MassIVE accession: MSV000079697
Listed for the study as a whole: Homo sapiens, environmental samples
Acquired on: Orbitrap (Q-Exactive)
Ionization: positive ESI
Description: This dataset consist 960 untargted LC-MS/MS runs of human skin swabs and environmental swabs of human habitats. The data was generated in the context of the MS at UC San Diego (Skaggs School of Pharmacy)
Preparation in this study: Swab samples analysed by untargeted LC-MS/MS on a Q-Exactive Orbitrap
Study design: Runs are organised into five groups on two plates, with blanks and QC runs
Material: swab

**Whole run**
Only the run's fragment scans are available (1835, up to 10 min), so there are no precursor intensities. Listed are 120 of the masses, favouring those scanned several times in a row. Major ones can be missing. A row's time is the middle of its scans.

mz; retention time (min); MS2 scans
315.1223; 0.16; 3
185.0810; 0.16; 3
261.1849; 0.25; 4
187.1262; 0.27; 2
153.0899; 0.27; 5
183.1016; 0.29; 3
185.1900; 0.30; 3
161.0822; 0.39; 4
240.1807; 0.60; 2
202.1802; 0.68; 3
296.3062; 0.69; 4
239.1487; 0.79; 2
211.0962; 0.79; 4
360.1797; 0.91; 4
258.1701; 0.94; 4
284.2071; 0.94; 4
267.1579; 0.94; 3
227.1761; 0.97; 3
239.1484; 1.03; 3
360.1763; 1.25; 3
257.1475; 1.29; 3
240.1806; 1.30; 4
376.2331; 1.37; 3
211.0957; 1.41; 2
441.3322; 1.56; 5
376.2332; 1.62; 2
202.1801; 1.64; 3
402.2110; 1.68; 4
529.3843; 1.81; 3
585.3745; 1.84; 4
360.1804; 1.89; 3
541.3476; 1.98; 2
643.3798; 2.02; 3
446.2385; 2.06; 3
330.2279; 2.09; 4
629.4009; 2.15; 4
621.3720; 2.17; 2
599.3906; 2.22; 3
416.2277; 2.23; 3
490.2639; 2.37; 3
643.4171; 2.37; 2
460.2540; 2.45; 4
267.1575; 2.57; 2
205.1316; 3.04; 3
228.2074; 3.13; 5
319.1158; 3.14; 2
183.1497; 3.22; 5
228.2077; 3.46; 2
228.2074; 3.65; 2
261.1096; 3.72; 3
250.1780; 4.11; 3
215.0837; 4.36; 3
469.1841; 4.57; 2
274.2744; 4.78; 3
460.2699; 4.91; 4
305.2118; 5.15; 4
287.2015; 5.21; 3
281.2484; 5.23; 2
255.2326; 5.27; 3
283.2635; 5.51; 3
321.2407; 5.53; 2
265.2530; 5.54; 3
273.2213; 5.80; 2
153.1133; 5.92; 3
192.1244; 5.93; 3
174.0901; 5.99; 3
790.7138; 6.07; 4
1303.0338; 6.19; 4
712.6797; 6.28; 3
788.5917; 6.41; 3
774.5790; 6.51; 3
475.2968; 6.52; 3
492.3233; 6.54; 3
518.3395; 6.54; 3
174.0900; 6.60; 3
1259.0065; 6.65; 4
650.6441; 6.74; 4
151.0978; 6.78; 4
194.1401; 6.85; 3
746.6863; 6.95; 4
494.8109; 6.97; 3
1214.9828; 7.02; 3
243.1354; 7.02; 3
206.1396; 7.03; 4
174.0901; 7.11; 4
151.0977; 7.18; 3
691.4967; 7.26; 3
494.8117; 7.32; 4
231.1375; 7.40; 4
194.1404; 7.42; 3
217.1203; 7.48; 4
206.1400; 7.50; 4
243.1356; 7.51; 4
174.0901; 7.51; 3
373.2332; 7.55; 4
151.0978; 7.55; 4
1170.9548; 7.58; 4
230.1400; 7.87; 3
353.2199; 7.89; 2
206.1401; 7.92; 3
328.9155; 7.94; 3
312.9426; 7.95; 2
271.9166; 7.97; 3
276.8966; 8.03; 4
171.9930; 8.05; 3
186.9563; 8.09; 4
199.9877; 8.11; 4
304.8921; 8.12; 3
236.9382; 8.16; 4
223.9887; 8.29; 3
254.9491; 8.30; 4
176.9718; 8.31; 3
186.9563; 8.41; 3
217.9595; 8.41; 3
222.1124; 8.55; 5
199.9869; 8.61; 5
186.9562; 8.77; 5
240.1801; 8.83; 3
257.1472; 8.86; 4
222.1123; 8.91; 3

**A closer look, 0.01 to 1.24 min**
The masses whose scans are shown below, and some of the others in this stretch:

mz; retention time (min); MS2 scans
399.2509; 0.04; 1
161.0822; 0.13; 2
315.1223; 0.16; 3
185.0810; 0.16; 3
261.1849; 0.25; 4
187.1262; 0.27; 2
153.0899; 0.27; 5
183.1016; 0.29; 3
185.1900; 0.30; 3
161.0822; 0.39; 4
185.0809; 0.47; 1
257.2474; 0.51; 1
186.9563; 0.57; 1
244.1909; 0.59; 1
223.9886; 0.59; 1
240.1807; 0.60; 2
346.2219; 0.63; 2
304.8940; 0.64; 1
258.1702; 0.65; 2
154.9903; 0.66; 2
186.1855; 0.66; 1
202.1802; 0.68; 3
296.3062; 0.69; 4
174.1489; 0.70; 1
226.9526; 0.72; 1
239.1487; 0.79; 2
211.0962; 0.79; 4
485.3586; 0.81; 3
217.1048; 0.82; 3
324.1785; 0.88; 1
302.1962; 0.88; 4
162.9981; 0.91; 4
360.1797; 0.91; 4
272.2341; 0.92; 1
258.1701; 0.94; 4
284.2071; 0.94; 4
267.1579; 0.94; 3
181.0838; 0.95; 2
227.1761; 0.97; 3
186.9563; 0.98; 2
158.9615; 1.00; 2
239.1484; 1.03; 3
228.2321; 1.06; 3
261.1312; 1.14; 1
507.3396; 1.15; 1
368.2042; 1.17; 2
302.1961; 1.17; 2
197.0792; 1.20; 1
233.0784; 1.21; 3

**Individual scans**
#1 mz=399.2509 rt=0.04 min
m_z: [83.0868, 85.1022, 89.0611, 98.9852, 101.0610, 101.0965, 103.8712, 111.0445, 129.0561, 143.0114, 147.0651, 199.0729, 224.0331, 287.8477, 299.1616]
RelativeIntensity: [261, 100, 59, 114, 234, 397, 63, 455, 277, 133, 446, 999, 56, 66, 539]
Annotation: [M+H]+ of C18H39O7P. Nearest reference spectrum Tri(butoxyethyl)phosphate, C(COP(=O)(OCCOCCCC)OCCOCCCC)OCCCC; the fit is partial, so an isomer is as likely. Compound class: Organic acids and derivatives / Organic phosphoric acids and derivatives.
Peaks:
  299.1616 C12H28O6P+
  199.0729 C6H16O5P+
  143.0114 C2H8O5P+
  101.0965 C6H13O+
  98.9852 H4O4P+
  83.0868 C6H11+

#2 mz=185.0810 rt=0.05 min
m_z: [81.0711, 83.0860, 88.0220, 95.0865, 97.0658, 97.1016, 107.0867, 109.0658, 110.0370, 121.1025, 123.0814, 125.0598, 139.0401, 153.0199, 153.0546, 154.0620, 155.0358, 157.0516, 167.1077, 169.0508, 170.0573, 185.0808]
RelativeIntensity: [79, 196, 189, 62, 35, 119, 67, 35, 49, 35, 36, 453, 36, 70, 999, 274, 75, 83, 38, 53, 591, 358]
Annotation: Ion C9H13O4+, likely [M+H]+ of C9H12O4; structure open. Likely class: Phenols.
Peaks:
  185.0808 precursor
  170.0573 C8H10O4+•
  169.0508 C8H9O4+ (CH4 lost)
  154.0620 C8H10O3+•
  153.0546 C8H9O3+ (CH4O lost)
  125.0598 C7H9O2+ (C2H4O2 lost)
  107.0867 C8H11+ (CH2O4 lost)
  97.1016 C7H13+ (C2O4 lost)
  95.0865 C7H11+ (C2H2O4 lost)
  83.0860 C6H11+
  81.0711 C6H9+

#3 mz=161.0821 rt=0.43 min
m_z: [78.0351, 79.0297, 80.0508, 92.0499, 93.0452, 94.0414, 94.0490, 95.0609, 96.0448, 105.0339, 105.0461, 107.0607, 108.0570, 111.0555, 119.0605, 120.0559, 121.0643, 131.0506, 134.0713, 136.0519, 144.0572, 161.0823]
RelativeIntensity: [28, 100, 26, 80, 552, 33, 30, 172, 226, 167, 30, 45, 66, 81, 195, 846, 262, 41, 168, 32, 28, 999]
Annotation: Ion formula C8H9N4+; adduct and structure open.
Peaks:
  161.0823 precursor
  134.0713 C7H8N3+ (HCN lost)
  121.0643 C6H7N3+•
  120.0559 C6H6N3+ (C2H3N lost)
  119.0605 C7H7N2+ (CH2N2 lost)
  108.0570 C5H6N3+ (C3H3N lost)
  107.0607 C6H7N2+ (C2H2N2 lost)
  95.0609 C5H7N2+ (C3H2N2 lost)
  93.0452 C5H5N2+ (C3H4N2 lost)
  92.0499 C6H6N+ (C2H3N3 lost)
  79.0297 C4H3N2+ (C4H6N2 lost)

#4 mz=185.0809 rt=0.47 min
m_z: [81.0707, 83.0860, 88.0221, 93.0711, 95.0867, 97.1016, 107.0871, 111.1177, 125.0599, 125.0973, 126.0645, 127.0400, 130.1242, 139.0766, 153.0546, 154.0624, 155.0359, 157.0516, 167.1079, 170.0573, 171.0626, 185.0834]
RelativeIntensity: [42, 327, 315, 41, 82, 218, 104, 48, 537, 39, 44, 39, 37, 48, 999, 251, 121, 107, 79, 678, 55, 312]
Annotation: Ion C9H13O4+, likely [M+H]+ of C9H12O4; structure open. Likely class: Phenols.
Peaks:
  185.0834 precursor
  170.0573 C8H10O4+•
  154.0624 C8H10O3+•
  153.0546 C8H9O3+ (CH4O lost)
  139.0766 C8H11O2+ (CH2O2 lost)
  125.0599 C7H9O2+ (C2H4O2 lost)
  97.1016 C7H13+ (C2O4 lost)
  95.0867 C7H11+ (C2H2O4 lost)
  93.0711 C7H9+ (C2H4O4 lost)
  83.0860 C6H11+
  81.0707 C6H9+

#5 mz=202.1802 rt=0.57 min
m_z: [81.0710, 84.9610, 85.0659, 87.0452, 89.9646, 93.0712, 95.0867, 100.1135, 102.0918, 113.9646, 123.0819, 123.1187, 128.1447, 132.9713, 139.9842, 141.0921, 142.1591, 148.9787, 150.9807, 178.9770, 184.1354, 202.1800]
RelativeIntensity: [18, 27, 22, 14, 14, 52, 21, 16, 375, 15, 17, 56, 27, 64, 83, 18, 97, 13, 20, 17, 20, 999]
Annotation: Ion formula C11H24NO2+; adduct and structure open.
Peaks:
  202.1800 precursor
  95.0867 C7H11+
  93.0712 C7H9+
  85.0659 C5H9O+
  81.0710 C6H9+

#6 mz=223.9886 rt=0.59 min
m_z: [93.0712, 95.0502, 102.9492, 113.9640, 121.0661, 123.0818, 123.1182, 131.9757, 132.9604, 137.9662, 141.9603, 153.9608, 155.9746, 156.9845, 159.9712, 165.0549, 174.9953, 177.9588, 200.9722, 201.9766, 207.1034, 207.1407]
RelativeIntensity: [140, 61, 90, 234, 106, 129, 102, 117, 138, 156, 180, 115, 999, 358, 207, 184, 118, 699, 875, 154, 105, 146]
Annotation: Likely inorganic or metal-containing ion.

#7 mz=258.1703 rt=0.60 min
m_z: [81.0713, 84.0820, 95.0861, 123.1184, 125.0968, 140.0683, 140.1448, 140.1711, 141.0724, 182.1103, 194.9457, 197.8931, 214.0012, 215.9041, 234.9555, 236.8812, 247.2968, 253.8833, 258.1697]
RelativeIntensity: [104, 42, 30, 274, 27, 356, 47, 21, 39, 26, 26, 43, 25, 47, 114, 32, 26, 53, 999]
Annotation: Ion formula probably C13H24NO4+. A better scan would help confirm this.

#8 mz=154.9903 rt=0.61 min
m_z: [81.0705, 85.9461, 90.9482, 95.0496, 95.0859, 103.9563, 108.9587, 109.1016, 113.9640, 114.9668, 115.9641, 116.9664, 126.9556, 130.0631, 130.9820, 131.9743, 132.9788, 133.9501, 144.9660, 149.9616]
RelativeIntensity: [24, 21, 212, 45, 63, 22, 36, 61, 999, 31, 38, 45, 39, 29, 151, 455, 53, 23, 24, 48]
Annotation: Likely inorganic or metal-containing ion.

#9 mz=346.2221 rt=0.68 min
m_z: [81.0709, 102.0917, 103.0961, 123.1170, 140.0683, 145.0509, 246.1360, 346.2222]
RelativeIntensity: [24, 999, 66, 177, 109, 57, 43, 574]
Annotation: Ion C17H32NO6+, likely [M+H]+ of C17H31NO6; structure open.
Peaks:
  346.2222 precursor
  246.1360 C11H20NO5+
  145.0509 C6H9O4+
  123.1170 C9H15+
  102.0917 C5H12NO+
Structure candidates for C17H31NO6 [M+H]+, most likely first:
  CC1(C)CC(OC(=O)CCC(=O)OCCO)CC(C)(C)N1CCO (in silico), p=16%
  CC1(C)CC(OCCOC(=O)CCC(=O)O)CC(C)(C)N1CCO (in silico), p=5%
  not listed, p=79%

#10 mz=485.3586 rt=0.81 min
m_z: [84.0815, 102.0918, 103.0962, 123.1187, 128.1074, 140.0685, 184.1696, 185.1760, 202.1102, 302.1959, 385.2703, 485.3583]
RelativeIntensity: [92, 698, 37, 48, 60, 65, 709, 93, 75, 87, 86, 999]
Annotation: Ion C26H49N2O6+, likely [M+H]+ of C26H48N2O6; structure open. Likely class: Piperidines.
Peaks:
  485.3583 precursor
  385.2703 C20H37N2O5+
  302.1959 C15H28NO5+
  202.1102 C12H14N2O+•
  184.1696 C11H22NO+
  128.1074 C7H14NO+
  102.0918 C5H12NO+
  84.0815 C5H10N+
Structure candidates for C26H48N2O6 [M+H]+, most likely first:
  CC1(C)CC(OC(=O)CCC(=O)OC2CC(C)(C)N(CCO)C(C)(C)C2)CC(C)(C)N1CCO, p=49%
  CCON1C(C)(C)CC(OC(=O)CCC(=O)OC2CC(C)(C)N(OCC)C(C)(C)C2)CC1(C)C, p=5%
  not listed, p=46%

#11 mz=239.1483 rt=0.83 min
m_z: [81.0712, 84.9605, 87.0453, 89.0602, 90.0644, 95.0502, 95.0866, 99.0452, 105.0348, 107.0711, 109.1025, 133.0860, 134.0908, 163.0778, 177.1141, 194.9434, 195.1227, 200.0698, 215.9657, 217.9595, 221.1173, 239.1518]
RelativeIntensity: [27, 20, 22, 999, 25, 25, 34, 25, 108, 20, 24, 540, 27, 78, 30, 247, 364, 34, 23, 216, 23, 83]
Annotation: Ion formula C10H23O6+; adduct and structure open. Likely class: Organooxygen compounds. Possibly formed in the source.
Peaks:
  239.1518 precursor
  195.1227 C8H19O5+ (C2H4O lost)
  133.0860 C6H13O3+
  105.0348 C7H5O+
  89.0602 C4H9O2+

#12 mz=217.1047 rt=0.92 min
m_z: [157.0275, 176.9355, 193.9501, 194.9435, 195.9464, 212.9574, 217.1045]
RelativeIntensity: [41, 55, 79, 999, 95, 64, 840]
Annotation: Likely inorganic or metal-containing ion.

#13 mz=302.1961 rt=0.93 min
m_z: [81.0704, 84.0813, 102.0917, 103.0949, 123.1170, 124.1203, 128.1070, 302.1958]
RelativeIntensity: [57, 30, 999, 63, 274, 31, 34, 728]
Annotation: Tentatively CC1(C)CC(OC(=O)CCC(=O)O)CC(C)(C)N1CCO (C15H27NO5, [M+H]+).
Peaks:
  302.1958 precursor
  123.1170 C9H15+
  102.0917 C5H12NO+
  81.0704 C6H9+
Structure candidates for C15H27NO5 [M+H]+, most likely first:
  CC1(C)CC(OC(=O)CCC(=O)O)CC(C)(C)N1CCO, p=66%
  CC1(C)CC(O)CC(C)(C)N1CCOC(=O)CCC(=O)O, p=5%
  CCON1C(C)(C)CC(OC(=O)CCC(=O)O)CC1(C)C, p=4%
  CC(O)N1C(C)(C)CC(OC(=O)CCC(=O)O)CC1(C)C, p=3%
  not listed, p=22%

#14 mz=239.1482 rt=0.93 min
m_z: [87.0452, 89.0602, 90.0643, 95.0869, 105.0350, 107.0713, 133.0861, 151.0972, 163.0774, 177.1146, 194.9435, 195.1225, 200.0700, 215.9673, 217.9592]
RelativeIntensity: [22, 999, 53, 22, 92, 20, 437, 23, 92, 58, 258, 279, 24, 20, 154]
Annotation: Likely pentaethylene glycol, OCCOCCOCCOCCOCCO (C10H22O6, [M+H]+). Likely class: Organooxygen compounds.
Peaks:
  195.1225 C8H19O5+ (C2H4O lost)
  133.0861 C6H13O3+ from *CCOCCOCCO
  89.0602 C4H9O2+ from *CCOCCO
Structure candidates for C10H22O6 [M+H]+, most likely first:
  pentaethylene glycol, OCCOCCOCCOCCOCCO, p=77%
  not listed, p=23%

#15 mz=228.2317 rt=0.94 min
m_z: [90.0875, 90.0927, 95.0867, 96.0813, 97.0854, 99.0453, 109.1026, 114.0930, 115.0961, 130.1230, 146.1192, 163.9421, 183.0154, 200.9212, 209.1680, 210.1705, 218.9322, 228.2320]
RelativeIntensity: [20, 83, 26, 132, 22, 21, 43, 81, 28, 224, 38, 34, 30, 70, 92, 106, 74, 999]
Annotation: Ion formula probably C14H30NO+. A better scan would help confirm this.

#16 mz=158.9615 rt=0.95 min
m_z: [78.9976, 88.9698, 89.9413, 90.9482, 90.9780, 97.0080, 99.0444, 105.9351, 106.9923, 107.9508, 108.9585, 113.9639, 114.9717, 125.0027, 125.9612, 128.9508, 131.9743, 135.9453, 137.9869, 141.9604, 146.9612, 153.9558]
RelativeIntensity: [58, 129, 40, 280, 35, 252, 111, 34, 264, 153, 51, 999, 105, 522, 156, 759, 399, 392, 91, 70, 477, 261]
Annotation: Likely salt cluster ion.

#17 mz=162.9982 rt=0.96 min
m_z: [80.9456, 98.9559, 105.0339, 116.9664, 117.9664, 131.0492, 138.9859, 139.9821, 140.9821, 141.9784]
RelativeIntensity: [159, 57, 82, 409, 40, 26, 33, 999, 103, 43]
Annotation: Likely inorganic or metal-containing ion.

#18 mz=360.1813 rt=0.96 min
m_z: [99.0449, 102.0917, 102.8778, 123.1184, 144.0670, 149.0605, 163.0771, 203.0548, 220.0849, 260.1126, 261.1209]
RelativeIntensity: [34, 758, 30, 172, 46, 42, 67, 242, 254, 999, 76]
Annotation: Ion formula probably C20H26NO5+. A better scan would help confirm this.

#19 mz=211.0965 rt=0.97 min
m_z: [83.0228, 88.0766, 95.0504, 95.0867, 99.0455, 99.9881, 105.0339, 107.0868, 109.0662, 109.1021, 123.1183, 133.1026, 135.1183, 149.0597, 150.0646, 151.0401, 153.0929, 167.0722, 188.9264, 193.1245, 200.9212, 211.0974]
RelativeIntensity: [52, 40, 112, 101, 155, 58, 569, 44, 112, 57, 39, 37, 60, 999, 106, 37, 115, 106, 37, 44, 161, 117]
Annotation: [M+H]+ of C11H14O4; a weak lead is 2-(2-Hydroxyethoxy)ethyl benzoate, O=C(OCCOCCO)c1ccccc1 or something close to it. Likely class: Benzene and substituted derivatives.
Peaks:
  211.0974 precursor
  149.0597 C9H9O2+ (C2H6O2 lost)
  109.1021 C8H13+
  109.0662 C7H9O+
  107.0868 C8H11+
  105.0339 C7H5O+
  95.0867 C7H11+
  95.0504 C6H7O+
Structure candidates for C11H14O4 [M+H]+, most likely first:
  2-(2-Hydroxyethoxy)ethyl benzoate, O=C(OCCOCCO)c1ccccc1, p=42%
  not listed, p=58%

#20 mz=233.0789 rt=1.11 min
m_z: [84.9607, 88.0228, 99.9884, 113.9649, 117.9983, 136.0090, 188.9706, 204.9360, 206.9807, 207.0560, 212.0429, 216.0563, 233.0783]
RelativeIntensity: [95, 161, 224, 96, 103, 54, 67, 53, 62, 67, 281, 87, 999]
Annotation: Likely inorganic or metal-containing ion. A better scan would help confirm this.

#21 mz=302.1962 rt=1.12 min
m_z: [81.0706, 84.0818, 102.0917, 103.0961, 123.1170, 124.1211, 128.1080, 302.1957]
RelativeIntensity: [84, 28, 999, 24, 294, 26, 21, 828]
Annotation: Tentatively CC1(C)CC(OC(=O)CCC(=O)O)CC(C)(C)N1CCO (C15H27NO5, [M+H]+).
Peaks:
  302.1957 precursor
  123.1170 C9H15+
  102.0917 C5H12NO+
  81.0706 C6H9+
Structure candidates for C15H27NO5 [M+H]+, most likely first:
  CC1(C)CC(OC(=O)CCC(=O)O)CC(C)(C)N1CCO, p=66%
  CC1(C)CC(O)CC(C)(C)N1CCOC(=O)CCC(=O)O, p=5%
  CCON1C(C)(C)CC(OC(=O)CCC(=O)O)CC1(C)C, p=4%
  CC(O)N1C(C)(C)CC(OC(=O)CCC(=O)O)CC1(C)C, p=3%
  not listed, p=22%

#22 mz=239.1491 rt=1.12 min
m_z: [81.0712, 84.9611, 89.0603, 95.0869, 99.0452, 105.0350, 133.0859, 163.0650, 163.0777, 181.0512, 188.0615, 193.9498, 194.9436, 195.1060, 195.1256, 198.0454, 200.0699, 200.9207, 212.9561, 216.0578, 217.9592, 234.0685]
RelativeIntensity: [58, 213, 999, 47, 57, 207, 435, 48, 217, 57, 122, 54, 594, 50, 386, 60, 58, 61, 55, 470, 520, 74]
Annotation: Likely pentaethylene glycol, OCCOCCOCCOCCOCCO (C10H22O6, [M+H]+). Much of the strong signal is not assigned to this ion.

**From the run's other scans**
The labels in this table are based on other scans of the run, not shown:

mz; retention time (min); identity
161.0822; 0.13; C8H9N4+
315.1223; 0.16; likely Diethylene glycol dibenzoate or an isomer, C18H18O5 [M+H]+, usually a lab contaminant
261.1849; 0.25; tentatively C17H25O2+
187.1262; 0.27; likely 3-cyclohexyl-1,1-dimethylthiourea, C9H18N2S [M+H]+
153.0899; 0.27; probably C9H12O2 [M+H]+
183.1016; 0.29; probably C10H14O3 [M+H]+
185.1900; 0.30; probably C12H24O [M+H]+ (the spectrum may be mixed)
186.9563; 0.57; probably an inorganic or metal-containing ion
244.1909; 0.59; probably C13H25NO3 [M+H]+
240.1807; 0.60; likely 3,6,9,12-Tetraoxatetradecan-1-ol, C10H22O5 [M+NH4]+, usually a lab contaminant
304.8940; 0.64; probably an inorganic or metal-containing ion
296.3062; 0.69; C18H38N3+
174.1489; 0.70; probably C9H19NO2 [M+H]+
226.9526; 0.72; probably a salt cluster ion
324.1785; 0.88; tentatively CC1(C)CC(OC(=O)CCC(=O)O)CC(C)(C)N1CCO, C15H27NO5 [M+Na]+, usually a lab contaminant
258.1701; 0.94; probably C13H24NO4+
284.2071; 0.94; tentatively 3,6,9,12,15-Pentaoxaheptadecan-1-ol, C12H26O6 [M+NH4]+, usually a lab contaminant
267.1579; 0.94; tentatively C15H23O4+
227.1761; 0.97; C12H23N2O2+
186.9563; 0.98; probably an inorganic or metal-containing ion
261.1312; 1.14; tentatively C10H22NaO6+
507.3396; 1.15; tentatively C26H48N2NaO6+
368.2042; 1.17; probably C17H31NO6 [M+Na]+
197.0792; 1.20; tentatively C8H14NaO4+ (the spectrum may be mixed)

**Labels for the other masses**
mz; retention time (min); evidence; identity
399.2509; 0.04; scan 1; tentatively Tri(butoxyethyl)phosphate or an isomer, C18H39O7P [M+H]+, usually a lab contaminant
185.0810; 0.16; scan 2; probably C9H12O4 [M+H]+
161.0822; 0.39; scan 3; C8H9N4+
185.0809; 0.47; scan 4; probably C9H12O4 [M+H]+
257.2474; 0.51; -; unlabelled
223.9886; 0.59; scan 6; probably an inorganic or metal-containing ion
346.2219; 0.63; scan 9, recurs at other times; probably C17H31NO6 [M+H]+ (perhaps background, or a peak's tail)
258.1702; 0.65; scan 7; tentatively C13H24NO4+
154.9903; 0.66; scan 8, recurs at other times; probably an inorganic or metal-containing ion (perhaps background, or a peak's tail)
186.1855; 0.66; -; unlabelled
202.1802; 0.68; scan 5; C11H24NO2+
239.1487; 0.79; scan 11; C10H23O6+
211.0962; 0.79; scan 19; tentatively 2-(2-Hydroxyethoxy)ethyl benzoate or an isomer, C11H14O4 [M+H]+, usually a lab contaminant
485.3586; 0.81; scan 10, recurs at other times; probably C26H48N2O6 [M+H]+ (perhaps background, or a peak's tail)
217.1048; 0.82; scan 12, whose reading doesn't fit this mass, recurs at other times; unlabelled (perhaps background, or a peak's tail)
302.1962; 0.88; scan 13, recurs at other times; tentatively CC1(C)CC(OC(=O)CCC(=O)O)CC(C)(C)N1CCO, C15H27NO5 [M+H]+, usually a lab contaminant (perhaps background, or a peak's tail)
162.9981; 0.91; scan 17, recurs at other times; probably an inorganic or metal-containing ion (perhaps background, or a peak's tail)
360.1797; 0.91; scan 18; tentatively C20H26NO5+
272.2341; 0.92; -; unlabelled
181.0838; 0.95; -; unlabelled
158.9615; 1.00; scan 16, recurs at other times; probably a salt cluster ion (perhaps background, or a peak's tail)
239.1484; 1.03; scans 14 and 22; likely pentaethylene glycol, C10H22O6 [M+H]+, usually a lab contaminant
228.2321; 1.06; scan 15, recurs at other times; tentatively C14H30NO+ (perhaps background, or a peak's tail)
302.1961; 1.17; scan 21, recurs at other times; tentatively CC1(C)CC(OC(=O)CCC(=O)O)CC(C)(C)N1CCO, C15H27NO5 [M+H]+, usually a lab contaminant (perhaps background, or a peak's tail)
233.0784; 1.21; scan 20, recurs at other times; probably an inorganic or metal-containing ion (perhaps background, or a peak's tail)